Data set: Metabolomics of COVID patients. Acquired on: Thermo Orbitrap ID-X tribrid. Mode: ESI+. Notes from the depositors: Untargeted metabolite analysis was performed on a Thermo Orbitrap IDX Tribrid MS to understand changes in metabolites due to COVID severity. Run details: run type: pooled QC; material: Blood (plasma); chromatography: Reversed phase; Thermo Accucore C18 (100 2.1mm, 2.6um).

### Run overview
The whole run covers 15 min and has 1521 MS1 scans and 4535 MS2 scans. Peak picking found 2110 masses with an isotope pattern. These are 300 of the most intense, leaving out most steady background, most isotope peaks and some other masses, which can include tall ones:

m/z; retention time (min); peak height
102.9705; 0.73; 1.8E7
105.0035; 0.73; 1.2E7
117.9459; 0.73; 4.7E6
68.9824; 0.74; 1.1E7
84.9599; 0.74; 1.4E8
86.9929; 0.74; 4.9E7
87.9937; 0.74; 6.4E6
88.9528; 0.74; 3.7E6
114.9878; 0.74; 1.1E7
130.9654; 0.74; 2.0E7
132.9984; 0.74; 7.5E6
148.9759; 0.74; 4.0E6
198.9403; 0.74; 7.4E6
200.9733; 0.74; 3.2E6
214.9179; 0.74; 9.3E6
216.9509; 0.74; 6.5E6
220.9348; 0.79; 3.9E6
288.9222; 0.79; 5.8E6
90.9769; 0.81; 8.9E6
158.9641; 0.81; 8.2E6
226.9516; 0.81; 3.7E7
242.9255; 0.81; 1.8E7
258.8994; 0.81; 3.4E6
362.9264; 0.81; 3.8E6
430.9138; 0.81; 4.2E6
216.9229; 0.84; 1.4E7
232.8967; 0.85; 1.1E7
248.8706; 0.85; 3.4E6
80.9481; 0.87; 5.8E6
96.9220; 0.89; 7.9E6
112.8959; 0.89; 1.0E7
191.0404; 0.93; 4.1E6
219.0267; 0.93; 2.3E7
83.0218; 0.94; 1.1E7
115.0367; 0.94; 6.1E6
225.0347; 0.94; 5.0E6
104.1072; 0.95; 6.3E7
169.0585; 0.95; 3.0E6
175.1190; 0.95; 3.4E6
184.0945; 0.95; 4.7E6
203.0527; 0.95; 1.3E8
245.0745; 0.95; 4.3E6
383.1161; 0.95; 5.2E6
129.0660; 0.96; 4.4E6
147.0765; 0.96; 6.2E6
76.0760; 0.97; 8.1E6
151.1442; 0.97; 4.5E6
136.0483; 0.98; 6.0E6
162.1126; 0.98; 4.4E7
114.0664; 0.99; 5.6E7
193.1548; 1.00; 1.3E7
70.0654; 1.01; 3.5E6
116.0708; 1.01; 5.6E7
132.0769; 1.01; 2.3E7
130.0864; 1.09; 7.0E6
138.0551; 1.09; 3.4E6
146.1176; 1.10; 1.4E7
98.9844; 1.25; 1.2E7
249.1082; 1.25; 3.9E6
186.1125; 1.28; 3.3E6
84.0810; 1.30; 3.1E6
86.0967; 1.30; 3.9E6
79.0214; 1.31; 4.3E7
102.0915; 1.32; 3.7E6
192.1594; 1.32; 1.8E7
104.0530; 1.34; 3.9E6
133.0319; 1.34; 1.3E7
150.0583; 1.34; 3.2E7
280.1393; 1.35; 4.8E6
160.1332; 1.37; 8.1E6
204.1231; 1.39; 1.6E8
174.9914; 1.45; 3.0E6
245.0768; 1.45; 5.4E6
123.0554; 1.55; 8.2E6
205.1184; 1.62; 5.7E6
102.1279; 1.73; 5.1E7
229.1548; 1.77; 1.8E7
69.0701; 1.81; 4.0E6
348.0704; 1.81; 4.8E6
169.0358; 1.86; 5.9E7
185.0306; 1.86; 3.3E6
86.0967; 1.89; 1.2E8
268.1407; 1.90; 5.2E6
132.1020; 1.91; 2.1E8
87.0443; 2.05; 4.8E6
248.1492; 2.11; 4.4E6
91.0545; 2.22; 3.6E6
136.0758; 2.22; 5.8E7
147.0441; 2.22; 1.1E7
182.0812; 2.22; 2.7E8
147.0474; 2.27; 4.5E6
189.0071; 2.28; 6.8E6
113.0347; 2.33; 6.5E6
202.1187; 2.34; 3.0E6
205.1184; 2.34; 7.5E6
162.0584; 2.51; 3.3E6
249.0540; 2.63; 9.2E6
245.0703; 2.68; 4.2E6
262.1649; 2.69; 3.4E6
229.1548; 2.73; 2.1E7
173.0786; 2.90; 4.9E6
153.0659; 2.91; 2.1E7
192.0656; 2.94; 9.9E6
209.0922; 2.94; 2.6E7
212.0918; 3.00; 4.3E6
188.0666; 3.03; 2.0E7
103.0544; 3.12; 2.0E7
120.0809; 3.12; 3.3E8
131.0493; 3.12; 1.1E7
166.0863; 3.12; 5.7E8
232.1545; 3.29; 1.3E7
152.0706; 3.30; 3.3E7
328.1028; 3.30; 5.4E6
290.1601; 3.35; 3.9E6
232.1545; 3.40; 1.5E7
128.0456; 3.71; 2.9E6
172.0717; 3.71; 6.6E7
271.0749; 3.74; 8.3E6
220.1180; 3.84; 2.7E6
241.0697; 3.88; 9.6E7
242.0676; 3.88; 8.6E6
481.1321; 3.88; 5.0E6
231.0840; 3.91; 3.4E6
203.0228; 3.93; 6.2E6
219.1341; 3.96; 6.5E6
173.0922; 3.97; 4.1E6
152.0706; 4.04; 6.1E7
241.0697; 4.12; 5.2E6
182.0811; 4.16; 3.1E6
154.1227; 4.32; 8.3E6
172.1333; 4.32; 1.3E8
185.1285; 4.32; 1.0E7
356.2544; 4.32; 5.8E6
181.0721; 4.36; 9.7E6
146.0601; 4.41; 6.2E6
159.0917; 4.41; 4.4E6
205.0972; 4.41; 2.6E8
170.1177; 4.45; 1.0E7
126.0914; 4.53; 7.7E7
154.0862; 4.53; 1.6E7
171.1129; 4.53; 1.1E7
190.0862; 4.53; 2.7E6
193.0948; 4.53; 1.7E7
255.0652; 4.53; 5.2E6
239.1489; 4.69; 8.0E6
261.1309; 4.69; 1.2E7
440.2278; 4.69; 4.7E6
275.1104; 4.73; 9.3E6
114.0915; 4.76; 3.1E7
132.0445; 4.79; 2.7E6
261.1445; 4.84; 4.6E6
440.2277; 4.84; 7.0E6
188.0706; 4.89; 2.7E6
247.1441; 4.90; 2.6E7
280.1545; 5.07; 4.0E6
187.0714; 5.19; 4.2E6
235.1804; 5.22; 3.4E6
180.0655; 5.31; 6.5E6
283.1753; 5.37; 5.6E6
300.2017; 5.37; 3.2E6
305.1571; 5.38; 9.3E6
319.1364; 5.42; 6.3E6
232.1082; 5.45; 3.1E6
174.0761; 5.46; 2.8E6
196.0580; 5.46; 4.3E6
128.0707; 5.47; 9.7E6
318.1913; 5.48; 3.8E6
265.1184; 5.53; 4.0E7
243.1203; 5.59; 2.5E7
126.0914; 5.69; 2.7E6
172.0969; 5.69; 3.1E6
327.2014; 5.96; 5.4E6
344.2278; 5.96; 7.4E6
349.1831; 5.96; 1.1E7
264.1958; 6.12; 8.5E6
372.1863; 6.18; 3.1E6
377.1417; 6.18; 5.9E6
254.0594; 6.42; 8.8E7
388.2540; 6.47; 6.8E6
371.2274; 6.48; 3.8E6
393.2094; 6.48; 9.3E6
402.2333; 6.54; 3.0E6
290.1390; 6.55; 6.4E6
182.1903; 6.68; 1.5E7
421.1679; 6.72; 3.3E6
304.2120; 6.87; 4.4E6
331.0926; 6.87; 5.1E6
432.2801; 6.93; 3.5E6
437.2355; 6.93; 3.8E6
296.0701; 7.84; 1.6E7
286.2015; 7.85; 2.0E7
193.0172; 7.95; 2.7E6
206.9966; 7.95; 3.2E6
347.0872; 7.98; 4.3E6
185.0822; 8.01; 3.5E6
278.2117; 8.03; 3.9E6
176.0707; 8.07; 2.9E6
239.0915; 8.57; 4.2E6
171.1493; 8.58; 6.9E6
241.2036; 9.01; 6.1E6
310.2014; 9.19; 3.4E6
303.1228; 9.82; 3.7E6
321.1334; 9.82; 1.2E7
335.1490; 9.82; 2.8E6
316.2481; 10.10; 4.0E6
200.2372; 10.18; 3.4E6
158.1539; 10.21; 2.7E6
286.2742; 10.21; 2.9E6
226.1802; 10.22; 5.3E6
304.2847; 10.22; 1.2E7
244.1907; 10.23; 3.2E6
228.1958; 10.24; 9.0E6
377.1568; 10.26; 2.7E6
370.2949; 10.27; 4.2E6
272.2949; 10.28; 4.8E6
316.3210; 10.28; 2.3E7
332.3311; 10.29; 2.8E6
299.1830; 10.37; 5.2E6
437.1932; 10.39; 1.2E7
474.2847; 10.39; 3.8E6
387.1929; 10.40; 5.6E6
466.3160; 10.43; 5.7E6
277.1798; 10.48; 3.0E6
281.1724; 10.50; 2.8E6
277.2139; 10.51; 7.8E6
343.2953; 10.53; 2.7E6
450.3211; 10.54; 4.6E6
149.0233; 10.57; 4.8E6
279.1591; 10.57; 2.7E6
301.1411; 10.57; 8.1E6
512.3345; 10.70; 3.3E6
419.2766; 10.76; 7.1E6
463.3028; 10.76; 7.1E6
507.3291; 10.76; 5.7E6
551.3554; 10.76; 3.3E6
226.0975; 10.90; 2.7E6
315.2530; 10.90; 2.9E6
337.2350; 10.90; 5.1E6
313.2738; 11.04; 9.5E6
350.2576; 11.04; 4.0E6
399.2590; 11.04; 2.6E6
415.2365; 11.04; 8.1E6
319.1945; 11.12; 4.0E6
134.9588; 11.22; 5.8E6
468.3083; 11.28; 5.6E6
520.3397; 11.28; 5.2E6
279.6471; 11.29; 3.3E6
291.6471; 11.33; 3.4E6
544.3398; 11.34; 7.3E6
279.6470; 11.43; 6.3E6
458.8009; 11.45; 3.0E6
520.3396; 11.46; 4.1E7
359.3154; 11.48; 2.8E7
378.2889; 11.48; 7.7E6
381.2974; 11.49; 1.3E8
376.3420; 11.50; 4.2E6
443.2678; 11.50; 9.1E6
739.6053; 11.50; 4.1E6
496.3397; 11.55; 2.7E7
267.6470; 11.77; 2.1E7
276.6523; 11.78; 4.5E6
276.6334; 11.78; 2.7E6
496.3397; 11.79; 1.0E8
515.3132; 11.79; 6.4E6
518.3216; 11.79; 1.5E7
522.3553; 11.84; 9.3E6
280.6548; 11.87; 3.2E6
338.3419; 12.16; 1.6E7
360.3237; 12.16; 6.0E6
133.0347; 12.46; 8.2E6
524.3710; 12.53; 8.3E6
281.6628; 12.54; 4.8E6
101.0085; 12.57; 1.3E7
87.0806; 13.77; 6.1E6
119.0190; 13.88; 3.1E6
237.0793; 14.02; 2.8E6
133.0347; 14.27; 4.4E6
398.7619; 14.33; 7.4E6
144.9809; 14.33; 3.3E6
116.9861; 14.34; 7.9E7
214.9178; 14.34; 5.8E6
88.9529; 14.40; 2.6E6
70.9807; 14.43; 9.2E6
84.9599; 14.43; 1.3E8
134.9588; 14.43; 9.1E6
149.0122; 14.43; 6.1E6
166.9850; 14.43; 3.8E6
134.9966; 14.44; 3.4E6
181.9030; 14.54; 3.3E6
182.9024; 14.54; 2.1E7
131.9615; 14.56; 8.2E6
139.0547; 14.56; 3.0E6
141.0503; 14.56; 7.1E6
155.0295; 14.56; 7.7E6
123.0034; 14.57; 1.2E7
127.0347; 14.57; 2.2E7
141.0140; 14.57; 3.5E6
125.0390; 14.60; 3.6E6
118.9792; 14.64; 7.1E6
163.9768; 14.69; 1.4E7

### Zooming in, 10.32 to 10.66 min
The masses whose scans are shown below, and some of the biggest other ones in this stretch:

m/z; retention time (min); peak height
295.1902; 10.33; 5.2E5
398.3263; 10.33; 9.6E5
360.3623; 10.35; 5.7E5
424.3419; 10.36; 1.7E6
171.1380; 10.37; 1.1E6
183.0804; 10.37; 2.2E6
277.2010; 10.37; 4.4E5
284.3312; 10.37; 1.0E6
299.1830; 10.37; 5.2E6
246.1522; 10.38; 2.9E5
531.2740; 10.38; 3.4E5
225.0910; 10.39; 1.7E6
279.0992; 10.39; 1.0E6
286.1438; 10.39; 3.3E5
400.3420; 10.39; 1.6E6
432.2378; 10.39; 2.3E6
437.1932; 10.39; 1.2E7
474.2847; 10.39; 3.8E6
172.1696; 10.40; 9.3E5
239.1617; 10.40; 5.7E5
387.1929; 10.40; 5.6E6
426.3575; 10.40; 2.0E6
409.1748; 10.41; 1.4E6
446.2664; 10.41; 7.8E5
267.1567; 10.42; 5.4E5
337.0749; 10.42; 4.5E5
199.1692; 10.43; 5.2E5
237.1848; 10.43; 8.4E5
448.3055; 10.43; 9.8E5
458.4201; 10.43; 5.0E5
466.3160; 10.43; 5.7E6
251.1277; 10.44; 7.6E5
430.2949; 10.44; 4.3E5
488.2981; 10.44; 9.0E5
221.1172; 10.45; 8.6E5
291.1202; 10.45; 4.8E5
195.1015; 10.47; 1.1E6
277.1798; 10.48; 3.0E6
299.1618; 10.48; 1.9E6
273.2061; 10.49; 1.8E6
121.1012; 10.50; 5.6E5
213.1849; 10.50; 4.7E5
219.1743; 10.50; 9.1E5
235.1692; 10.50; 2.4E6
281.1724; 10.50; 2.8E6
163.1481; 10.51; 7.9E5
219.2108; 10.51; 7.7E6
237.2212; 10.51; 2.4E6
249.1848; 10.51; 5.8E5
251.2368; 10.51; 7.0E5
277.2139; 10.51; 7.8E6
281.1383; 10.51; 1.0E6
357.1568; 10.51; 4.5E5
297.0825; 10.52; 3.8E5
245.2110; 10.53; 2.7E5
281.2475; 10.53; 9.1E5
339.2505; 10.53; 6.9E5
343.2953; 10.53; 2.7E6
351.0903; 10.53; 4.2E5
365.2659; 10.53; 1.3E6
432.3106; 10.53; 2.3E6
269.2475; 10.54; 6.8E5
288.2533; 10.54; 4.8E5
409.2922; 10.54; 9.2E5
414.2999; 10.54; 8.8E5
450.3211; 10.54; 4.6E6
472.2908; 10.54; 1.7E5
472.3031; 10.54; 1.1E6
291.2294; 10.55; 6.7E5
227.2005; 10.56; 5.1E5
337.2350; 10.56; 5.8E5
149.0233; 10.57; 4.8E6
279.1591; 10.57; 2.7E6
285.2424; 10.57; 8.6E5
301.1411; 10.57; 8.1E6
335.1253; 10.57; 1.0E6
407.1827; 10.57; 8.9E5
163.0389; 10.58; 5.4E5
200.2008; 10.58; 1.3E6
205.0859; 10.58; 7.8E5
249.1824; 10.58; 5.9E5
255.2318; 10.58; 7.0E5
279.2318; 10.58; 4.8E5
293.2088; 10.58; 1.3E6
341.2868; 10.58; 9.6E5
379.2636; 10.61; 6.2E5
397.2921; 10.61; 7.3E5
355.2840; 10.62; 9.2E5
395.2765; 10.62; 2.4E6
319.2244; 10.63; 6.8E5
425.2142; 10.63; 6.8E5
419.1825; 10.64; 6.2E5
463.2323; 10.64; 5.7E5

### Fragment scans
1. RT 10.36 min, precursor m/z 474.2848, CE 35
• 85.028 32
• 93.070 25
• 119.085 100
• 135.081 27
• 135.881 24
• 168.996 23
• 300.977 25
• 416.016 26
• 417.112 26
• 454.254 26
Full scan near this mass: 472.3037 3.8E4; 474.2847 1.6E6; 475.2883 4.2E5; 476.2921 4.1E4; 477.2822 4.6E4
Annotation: Assigned ions: 119.085 C9H11+, 85.028 C4H5O2+. Best ion formula, uncertain: C27H40NO6+.

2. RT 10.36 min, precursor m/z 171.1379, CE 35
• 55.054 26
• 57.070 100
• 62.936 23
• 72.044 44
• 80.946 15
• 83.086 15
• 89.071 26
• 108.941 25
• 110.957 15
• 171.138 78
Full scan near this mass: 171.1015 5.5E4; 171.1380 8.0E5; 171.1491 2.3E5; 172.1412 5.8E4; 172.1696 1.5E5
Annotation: Assigned ions: 83.086 C6H11+, 57.070 C4H9+, 55.054 C4H7+. C10H19O2+; most likely C10H18O2 as [M+H]+. No structure assigned. Estimated probability 0.90.

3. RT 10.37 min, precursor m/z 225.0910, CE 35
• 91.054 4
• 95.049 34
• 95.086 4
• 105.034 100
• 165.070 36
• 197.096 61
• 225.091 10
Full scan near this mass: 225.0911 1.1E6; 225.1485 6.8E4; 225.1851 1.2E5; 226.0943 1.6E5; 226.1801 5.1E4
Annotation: Peaks explained: 197.096 C14H13O+, 165.070 C13H9+, 105.034 C7H5O+, 95.049 C6H7O+, 91.054 C7H7+. Ion formula C15H13O2+; adduct and structure open. Estimated probability 1.00.

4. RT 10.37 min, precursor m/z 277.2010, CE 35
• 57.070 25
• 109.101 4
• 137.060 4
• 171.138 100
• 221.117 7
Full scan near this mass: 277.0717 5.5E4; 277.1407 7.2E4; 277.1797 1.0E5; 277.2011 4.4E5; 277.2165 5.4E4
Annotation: Assigned ions: 171.138 C10H19O2+, 137.060 C8H9O2+, 109.101 C8H13+, 57.070 C4H9+. Tentatively 2-[2-(2-hydroxyethoxy)ethoxy]ethyl octanoate, CCCCCCCC(=O)OCCOCCOCCO (C14H28O5, [M+H]+). Estimated probability 0.60.
Ranked candidates for C14H28O5 [M+H]+: 2-[2-(2-hydroxyethoxy)ethoxy]ethyl octanoate, CCCCCCCC(=O)OCCOCCOCCO (0.60) | none of these (0.40)

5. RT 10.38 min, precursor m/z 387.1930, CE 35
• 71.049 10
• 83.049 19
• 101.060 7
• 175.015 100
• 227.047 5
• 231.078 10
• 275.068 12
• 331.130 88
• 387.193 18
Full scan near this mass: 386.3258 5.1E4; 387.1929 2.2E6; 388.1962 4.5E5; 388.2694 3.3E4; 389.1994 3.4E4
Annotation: Losses from the precursor: C4H8 to 331.130. Best ion formula, uncertain: C21H27N2O5+.

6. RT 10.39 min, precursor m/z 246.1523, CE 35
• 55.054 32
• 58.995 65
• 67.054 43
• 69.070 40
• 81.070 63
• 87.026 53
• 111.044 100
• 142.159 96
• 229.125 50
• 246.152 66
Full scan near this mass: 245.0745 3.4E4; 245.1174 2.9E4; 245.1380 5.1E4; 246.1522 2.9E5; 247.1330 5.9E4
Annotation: Losses from the precursor: NH3 to 229.125. Tentatively 2-octyl-1,3-thiazolidine-4-carboxylic acid, CCCCCCCCC1NC(C(=O)O)CS1 (C12H23NO2S, [M+H]+). Estimated probability 0.67.
Ranked candidates for C12H23NO2S [M+H]+: 2-octyl-1,3-thiazolidine-4-carboxylic acid, CCCCCCCCC1NC(C(=O)O)CS1 (0.67) | none of these (0.33)

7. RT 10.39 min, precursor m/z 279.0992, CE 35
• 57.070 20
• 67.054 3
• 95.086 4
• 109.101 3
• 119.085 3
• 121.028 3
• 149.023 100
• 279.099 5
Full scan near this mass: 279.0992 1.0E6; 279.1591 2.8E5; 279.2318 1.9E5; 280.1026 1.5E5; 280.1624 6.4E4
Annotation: Fragments with one fitting formula: 57.070 C4H9+. Candidate ion formulas, none certain: C11H20O6P+ 0.73; C16H16NaO3+ 0.17. Top candidate: [M+H]+ of C11H19O6P.

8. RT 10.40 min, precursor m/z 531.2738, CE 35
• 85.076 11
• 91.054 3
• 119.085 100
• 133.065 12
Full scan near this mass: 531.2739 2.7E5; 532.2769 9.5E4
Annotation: Fragments with one fitting formula: 119.085 C9H11+. Candidate ion formulas, none certain: C33H39O6+ 0.77; C25H43N2O8S+ 0.21.

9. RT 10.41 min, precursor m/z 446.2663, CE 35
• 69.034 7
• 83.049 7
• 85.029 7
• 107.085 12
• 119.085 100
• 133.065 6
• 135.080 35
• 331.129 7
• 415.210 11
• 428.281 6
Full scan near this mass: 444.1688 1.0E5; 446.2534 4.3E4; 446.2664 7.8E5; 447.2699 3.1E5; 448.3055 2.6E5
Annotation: Fragments with one fitting formula: 135.080 C9H11O+, 119.085 C9H11+, 107.085 C8H11+, 85.029 C4H5O2+, 83.049 C5H7O+. Candidate ion formulas, none certain: C22H41NO6P+ 0.35.

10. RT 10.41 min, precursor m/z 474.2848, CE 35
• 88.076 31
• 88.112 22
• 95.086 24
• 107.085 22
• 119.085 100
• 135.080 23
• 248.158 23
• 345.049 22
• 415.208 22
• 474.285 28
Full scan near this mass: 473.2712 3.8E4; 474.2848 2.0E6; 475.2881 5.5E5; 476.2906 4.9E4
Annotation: Best ion formula, uncertain: C27H40NO6+. Estimated probability 0.66.

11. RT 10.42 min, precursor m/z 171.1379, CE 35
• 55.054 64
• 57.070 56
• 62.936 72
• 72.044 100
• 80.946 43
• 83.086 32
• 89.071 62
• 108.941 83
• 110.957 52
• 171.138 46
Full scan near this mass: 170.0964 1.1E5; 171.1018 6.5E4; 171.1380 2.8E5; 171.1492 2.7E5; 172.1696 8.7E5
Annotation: C10H19O2+; most likely C10H18O2 as [M+H]+. No structure assigned. Much of the strong signal is not assigned to this ion. The spectrum may be mixed.

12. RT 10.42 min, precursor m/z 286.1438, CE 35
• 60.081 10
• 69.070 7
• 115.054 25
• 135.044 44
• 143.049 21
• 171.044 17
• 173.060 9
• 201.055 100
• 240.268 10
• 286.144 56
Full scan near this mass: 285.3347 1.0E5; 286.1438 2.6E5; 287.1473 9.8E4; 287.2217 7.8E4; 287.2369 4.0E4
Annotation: [M+H]+ of C17H19NO3. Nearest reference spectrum Piperine, O=C(C=CC=Cc1ccc2c(c1)OCO2)N1CCCCC1; the fit is partial, so an isomer is as likely.

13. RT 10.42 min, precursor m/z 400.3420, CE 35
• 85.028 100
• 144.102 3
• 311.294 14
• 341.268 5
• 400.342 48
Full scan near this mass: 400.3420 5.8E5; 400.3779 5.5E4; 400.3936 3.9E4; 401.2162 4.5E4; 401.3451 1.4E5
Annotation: acylcarnitine; CAR 16:0; C23H45NO4; [M+H]+.

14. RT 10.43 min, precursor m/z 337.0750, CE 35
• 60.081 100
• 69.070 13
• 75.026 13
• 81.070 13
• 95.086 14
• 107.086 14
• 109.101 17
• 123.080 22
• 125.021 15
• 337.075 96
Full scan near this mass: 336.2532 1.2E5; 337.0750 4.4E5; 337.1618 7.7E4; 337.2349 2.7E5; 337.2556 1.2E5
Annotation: Fragments with one fitting formula: 123.080 C8H11O+, 109.101 C8H13+, 107.086 C8H11+, 95.086 C7H11+, 60.081 C3H10N+. Candidate ion formulas, none certain: C11H14N4NaO7+ 0.14. The spectrum may be mixed.

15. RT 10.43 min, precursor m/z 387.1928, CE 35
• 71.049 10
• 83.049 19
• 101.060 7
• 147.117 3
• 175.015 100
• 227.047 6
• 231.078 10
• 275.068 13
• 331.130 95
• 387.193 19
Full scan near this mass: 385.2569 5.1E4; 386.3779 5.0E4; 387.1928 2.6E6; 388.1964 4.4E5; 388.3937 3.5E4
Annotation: Losses from the precursor: C4H8 to 331.130. Best ion formula, uncertain: C21H27N2O5+.

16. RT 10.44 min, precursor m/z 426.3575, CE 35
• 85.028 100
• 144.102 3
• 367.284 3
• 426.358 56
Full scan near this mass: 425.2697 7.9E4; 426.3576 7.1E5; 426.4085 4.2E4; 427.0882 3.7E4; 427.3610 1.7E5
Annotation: Ion formula C25H48NO4+; adduct and structure open. Estimated probability 1.00.

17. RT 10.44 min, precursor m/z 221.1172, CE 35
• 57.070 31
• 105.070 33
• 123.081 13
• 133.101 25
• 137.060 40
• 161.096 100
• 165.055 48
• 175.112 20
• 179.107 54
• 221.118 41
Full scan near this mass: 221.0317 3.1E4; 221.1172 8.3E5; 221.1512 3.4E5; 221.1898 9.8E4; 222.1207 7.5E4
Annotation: Peaks explained: 179.107 C11H15O2+, 161.096 C11H13O+. C13H17O3+; most likely C13H16O3 as [M+H]+. No structure assigned. Estimated probability 0.78.
Ranked candidates for C13H16O3 [M+H]+: CC(=O)C=CC12OC1(C)C=CC(=O)C2(C)C (0.29) | 7-tert-butyl-1-oxaspiro[4.5]deca-6,9-diene-2,8-dione, CC(C)(C)C1=CC2(C=CC1=O)CCC(=O)O2 (0.05) | none of these (0.66)

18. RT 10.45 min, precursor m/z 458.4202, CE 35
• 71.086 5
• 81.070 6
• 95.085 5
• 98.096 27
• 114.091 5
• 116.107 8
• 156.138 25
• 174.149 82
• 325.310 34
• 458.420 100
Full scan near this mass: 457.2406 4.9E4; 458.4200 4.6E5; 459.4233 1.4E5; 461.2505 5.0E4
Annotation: Ion formula C27H56NO4+; adduct and structure open. Estimated probability 0.99.

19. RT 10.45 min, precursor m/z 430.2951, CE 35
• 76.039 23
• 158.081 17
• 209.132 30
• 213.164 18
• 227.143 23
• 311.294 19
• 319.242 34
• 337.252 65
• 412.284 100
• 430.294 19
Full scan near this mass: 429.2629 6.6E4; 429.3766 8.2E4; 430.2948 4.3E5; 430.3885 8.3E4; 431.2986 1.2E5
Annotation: Assigned product ions: 412.284 C26H38NO3+, 337.252 C24H33O+, 319.242 C24H31+, 227.143 C16H19O+, 209.132 C16H17+, 76.039 C2H6NO2+. Ion formula C26H40NO4+; adduct and structure open. Estimated probability 1.00.

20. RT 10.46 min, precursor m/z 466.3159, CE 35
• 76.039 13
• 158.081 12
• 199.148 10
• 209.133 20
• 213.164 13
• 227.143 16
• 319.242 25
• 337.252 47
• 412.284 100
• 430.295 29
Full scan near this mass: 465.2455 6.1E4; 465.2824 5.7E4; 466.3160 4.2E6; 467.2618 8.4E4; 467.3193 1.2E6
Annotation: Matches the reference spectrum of glycocholic acid. Formula C26H43NO6, ion [M+H]+, structure CC(CCC(=O)NCC(=O)O)C1CCC2C3C(O)CC4CC(O)CCC4(C)C3CC(O)C12C.

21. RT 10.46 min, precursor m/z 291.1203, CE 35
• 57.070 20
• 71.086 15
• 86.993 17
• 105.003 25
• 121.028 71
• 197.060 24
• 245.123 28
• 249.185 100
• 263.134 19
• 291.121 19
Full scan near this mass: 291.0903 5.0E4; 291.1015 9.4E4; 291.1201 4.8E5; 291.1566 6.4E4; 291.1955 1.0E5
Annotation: Fragments with one fitting formula: 71.086 C5H11+, 57.070 C4H9+.

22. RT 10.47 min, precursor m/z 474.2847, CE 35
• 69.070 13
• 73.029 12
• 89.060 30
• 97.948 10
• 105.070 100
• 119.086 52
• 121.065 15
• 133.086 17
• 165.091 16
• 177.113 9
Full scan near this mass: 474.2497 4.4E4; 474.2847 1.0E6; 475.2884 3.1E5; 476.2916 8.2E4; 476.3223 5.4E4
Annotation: Best ion formula, uncertain: C27H40NO6+. Estimated probability 0.56.

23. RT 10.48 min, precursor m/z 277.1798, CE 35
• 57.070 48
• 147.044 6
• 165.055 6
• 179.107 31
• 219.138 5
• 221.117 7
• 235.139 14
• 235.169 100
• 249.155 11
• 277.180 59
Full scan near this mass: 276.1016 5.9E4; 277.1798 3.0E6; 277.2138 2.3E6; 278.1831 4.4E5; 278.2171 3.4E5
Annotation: Losses from the precursor: C2H2O to 235.169. C17H25O3+; most likely C17H24O3 as [M+H]+. No structure assigned. Estimated probability 0.79.
Ranked candidates for C17H24O3 [M+H]+: (2,6-ditert-butyl-4-formylphenyl) acetate, CC(=O)Oc1c(C(C)(C)C)cc(C=O)cc1C(C)(C)C (0.38) | (2,4-ditert-butyl-6-formylphenyl) acetate, CC(=O)Oc1c(C=O)cc(C(C)(C)C)cc1C(C)(C)C (0.05) | (3,6-ditert-butyl-2-formylphenyl) acetate, CC(=O)Oc1c(C(C)(C)C)ccc(C(C)(C)C)c1C=O (0.03) | CC(=O)OC=C1C=C(C(C)(C)C)C(=O)C(C(C)(C)C)=C1 (0.03) | none of these (0.51)

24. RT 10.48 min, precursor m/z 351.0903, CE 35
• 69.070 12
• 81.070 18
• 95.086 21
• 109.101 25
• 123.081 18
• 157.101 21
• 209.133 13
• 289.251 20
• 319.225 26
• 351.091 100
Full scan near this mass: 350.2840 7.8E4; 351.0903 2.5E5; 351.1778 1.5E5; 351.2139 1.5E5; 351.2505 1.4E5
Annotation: Fragments with one fitting formula: 157.101 C12H13+, 123.081 C8H11O+, 109.101 C8H13+, 95.086 C7H11+, 81.070 C6H9+. The spectrum may be mixed.

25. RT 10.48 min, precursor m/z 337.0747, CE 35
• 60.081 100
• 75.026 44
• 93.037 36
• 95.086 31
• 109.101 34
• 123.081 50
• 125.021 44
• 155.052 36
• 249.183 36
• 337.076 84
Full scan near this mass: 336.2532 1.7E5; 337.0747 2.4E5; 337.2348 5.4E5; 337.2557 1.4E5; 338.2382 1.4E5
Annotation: Fragments with one fitting formula: 123.081 C8H11O+, 109.101 C8H13+, 95.086 C7H11+, 60.081 C3H10N+. The spectrum may be mixed.

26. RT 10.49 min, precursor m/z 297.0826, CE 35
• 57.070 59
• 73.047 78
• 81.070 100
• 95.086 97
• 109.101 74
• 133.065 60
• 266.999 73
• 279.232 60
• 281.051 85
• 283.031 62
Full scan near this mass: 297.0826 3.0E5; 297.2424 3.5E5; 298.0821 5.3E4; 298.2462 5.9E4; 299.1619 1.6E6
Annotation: Fragments with one fitting formula: 95.086 C7H11+, 81.070 C6H9+, 57.070 C4H9+. The spectrum may be mixed.

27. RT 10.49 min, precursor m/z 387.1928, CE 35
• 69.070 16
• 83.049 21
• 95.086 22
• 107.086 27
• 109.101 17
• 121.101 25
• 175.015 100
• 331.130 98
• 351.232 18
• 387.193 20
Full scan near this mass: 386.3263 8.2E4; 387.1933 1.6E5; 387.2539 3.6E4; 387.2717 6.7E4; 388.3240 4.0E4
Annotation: Losses from the precursor: C4H8 to 331.130. Best ion formula, uncertain: C21H27N2O5+. A better scan would help confirm this.

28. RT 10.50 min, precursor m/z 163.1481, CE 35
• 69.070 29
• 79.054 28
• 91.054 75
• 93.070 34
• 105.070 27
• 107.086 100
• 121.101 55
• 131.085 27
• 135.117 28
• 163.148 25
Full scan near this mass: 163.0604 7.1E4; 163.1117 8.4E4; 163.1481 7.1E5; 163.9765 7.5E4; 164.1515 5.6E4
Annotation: Ion formula C12H19+; adduct and structure open. Estimated probability 1.00.

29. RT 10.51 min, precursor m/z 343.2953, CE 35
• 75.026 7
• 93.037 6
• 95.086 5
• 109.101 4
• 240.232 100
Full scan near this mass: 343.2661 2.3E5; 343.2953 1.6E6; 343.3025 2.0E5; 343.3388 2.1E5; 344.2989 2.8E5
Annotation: Assigned product ions: 240.232 C15H30NO+, 95.086 C7H11+. [M]+, C19H39N2O3, CCCCCCCCCCCC(=O)NCCC[N+](C)(C)CC(=O)O, Lauramidopropyl betaine [level 2] The spectrum does not place double bonds or branches.

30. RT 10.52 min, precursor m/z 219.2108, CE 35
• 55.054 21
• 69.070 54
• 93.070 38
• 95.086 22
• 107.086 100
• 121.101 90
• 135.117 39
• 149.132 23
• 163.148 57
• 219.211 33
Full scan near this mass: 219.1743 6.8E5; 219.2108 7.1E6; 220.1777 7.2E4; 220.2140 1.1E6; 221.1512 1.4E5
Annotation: Assigned ions: 163.148 C12H19+, 135.117 C10H15+, 121.101 C9H13+, 107.086 C8H11+, 93.070 C7H9+, 69.070 C5H9+. Ion formula C16H27+; adduct and structure open. Estimated probability 1.00.

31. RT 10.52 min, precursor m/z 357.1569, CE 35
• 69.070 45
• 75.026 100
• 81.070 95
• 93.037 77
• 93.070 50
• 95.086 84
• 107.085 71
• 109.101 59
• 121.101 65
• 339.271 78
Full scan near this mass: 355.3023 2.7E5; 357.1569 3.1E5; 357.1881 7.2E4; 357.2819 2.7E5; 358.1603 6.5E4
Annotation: Fragments with one fitting formula: 121.101 C9H13+, 109.101 C8H13+, 107.085 C8H11+, 95.086 C7H11+, 81.070 C6H9+. The spectrum may be mixed.

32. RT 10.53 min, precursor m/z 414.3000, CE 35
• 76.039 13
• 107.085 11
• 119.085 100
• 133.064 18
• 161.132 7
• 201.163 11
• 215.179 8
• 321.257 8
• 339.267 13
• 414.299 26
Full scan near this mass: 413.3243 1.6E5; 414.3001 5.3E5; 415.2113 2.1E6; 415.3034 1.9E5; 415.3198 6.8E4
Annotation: Assigned ions: 321.257 C24H33+, 201.163 C15H21+, 133.064 C9H9O+, 119.085 C9H11+, 107.085 C8H11+, 76.039 C2H6NO2+. Ion formula C26H40NO3+; adduct and structure open. Possibly formed in the source. Estimated probability 1.00.

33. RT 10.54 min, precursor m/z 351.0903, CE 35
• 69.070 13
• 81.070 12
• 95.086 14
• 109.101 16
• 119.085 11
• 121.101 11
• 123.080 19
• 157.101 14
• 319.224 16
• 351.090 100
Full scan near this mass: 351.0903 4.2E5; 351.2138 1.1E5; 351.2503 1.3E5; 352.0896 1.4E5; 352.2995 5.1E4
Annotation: Fragments with one fitting formula: 157.101 C12H13+, 123.080 C8H11O+, 109.101 C8H13+, 95.086 C7H11+, 69.070 C5H9+.

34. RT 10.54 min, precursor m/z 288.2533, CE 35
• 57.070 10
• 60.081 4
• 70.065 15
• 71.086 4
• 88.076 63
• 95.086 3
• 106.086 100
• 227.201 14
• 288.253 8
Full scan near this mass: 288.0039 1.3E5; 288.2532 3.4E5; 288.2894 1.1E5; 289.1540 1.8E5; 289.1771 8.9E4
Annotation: Assigned ions: 106.086 C4H12NO2+, 88.076 C4H10NO+, 70.065 C4H8N+. Level 2: Lauryl diethanolamide | C16H33NO3 | [M+H]+ | CCCCCCCCCCCC(=O)N(CCO)CCO Chain isomers are possible.

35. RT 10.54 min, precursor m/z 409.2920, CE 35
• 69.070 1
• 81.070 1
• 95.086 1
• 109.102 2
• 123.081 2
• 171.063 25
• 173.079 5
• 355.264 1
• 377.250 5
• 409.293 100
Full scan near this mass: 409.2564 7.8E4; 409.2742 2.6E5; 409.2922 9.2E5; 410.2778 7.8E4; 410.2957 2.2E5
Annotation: Fragments with one fitting formula: 123.081 C8H11O+, 109.102 C8H13+, 95.086 C7H11+.

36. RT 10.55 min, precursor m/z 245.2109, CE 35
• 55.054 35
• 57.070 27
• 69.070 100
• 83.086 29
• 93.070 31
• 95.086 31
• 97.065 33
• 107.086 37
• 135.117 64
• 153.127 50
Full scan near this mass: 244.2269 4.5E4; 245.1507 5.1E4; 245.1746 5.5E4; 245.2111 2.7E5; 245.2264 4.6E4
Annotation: Fragments: 107.086 C8H11+, 97.065 C6H9O+, 95.086 C7H11+, 93.070 C7H9+, 69.070 C5H9+, 55.054 C4H7+. C14H29O3+; most likely C14H28O3 as [M+H]+. No structure assigned. Estimated probability 0.96.

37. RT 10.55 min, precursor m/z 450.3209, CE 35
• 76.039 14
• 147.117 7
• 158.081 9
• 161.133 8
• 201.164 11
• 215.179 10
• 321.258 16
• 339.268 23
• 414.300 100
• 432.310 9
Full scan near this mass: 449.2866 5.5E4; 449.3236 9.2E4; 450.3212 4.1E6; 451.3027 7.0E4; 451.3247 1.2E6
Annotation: The precursor loses H4O2 (two waters) to 414.300. Glycoursodeoxycholic acid, C26H43NO5, [M+H]+, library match (level 2). SMILES C1(C(C)CCC(=O)NCC(=O)O)CCC2C3C(O)CC4CC(O)CCC4(C)C3CCC12C Ambiguous: glycodeoxycholic acid (CC(CCC(=O)NCC(=O)O)C1CCC2C3CCC4CC(O)CCC4(C)C3CC(O)C12C) fits too.

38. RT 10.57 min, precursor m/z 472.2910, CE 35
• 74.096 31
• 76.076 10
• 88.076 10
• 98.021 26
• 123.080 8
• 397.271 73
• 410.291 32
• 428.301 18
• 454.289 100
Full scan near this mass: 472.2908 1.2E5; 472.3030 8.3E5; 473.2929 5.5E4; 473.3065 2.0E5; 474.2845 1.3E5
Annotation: Fragments with one fitting formula: 123.080 C8H11O+, 88.076 C4H10NO+, 76.076 C3H10NO+, 74.096 C4H12N+. The spectrum may be mixed.

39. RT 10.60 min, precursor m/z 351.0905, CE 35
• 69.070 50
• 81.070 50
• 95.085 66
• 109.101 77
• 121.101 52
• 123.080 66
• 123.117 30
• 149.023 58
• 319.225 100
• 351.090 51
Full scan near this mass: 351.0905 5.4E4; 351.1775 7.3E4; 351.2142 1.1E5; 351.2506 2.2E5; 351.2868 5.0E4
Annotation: Fragments with one fitting formula: 149.023 C8H5O3+, 123.080 C8H11O+, 121.101 C9H13+, 109.101 C8H13+, 95.085 C7H11+. Commonly read as 149.023 (phthalate), though other structures fit. The spectrum may be mixed.

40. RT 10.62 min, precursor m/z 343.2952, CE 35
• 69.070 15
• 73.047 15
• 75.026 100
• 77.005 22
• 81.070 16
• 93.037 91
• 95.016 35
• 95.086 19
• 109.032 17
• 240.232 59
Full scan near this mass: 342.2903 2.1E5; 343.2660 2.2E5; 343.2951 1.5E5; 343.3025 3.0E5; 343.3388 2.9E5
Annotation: Best ion formula, uncertain: C19H39N2O3+. Much of the strong signal is not assigned to this ion. The spectrum may be mixed.

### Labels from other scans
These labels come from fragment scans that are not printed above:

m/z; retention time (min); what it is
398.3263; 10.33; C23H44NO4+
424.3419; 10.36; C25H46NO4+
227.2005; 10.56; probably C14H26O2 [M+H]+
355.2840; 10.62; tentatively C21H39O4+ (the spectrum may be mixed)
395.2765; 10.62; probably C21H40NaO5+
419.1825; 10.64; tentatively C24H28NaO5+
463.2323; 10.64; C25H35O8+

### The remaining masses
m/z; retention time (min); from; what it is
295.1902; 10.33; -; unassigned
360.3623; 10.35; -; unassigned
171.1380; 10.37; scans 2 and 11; probably C10H18O2 [M+H]+
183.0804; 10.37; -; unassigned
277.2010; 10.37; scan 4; tentatively 2-[2-(2-hydroxyethoxy)ethoxy]ethyl octanoate, C14H28O5 [M+H]+, usually a lab contaminant
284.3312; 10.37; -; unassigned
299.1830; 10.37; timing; probably [M+Na]+ of the molecule that gives 277.2010 (tentatively 2-[2-(2-hydroxyethoxy)ethoxy]ethyl octanoate), usually a lab contaminant
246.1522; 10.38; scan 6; tentatively 2-octyl-1,3-thiazolidine-4-carboxylic acid, C12H23NO2S [M+H]+
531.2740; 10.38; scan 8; unassigned
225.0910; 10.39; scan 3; C15H13O2+
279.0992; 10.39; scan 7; unassigned
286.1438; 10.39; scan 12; tentatively Piperine or an isomer, C17H19NO3 [M+H]+
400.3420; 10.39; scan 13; CAR 16:0, C23H45NO4 [M+H]+
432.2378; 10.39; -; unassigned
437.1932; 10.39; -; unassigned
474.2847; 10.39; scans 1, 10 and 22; tentatively C27H40NO6+
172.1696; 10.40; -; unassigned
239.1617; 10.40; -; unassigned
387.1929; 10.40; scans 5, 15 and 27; tentatively C21H27N2O5+
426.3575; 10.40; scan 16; C25H48NO4+
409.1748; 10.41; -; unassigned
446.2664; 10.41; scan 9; unassigned
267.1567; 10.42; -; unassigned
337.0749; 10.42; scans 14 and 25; unassigned
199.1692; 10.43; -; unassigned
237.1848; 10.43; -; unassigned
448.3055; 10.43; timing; probably [M+H-H2O]+ of the molecule that gives 466.3160 (putatively glycocholic acid)
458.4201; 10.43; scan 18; C27H56NO4+
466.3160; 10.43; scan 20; putatively glycocholic acid, C26H43NO6 [M+H]+
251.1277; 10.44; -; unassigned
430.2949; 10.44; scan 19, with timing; probably [M+H-2H2O]+ of the molecule that gives 466.3160 (putatively glycocholic acid)
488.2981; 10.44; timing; probably [M+Na]+ of the molecule that gives 466.3160 (putatively glycocholic acid)
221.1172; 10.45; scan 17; probably C13H16O3 [M+H]+
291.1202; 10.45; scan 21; unassigned
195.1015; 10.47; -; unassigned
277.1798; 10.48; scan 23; probably C17H24O3 [M+H]+
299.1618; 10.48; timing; probably [M+Na]+ of the molecule that gives 277.1798 (C17H24O3)
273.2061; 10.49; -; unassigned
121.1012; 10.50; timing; probably an in-source fragment of the molecule that gives 163.1481 (C12H19+)
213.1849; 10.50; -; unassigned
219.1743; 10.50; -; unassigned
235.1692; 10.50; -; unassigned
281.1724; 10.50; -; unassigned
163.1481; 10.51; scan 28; C12H19+
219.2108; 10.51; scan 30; C16H27+
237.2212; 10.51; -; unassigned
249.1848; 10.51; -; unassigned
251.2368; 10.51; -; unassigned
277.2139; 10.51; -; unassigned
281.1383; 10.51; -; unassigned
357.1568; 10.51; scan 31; unassigned
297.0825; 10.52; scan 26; unassigned
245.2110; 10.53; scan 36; probably C14H28O3 [M+H]+
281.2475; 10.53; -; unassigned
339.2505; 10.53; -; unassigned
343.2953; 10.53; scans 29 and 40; putatively Lauramidopropyl betaine or an isomer, C19H39N2O3 [M]+, usually a lab contaminant
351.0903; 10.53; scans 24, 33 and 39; unassigned
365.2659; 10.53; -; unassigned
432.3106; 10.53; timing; probably [M+H-H2O]+ of the molecule that gives 450.3211 (putatively Glycoursodeoxycholic acid or an isomer)
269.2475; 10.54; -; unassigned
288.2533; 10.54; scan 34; putatively Lauryl diethanolamide or an isomer, C16H33NO3 [M+H]+, usually a lab contaminant
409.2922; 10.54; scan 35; unassigned
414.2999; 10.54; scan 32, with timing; probably [M+H-2H2O]+ of the molecule that gives 450.3211 (putatively Glycoursodeoxycholic acid or an isomer)
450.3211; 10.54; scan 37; putatively Glycoursodeoxycholic acid or an isomer, C26H43NO5 [M+H]+
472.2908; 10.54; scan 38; unassigned
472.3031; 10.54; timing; probably [M+Na]+ of the molecule that gives 450.3211 (putatively Glycoursodeoxycholic acid or an isomer)
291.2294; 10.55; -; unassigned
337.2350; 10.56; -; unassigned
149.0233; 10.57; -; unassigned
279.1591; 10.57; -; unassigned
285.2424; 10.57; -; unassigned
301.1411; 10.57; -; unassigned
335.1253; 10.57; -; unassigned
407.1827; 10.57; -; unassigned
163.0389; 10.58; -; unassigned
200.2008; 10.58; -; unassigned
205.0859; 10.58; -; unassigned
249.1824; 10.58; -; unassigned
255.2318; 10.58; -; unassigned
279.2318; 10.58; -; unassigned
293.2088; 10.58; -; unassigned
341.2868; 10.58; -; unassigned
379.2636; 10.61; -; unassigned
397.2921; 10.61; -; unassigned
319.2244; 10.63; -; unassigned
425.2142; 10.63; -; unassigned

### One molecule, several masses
- At 10.37 min, 2 masses probably come from one molecule, tentatively 2-[2-(2-hydroxyethoxy)ethoxy]ethyl octanoate (C14H28O5), usually a lab contaminant: 277.2010 [M+H]+ and 299.1830 [M+Na]+.
- At 10.43 min, 4 masses probably come from one molecule, putatively glycocholic acid (C26H43NO6): 466.3160 [M+H]+, 488.2981 [M+Na]+, 448.3055 [M+H-H2O]+ and 430.2949 [M+H-2H2O]+.
- At 10.48 min, 2 masses probably come from one molecule, C17H24O3: 277.1798 [M+H]+ and 299.1618 [M+Na]+.
- At 10.54 min, 4 masses probably come from one molecule, putatively Glycoursodeoxycholic acid or an isomer (C26H43NO5): 450.3211 [M+H]+, 472.3031 [M+Na]+, 432.3106 [M+H-H2O]+ and 414.2999 [M+H-2H2O]+.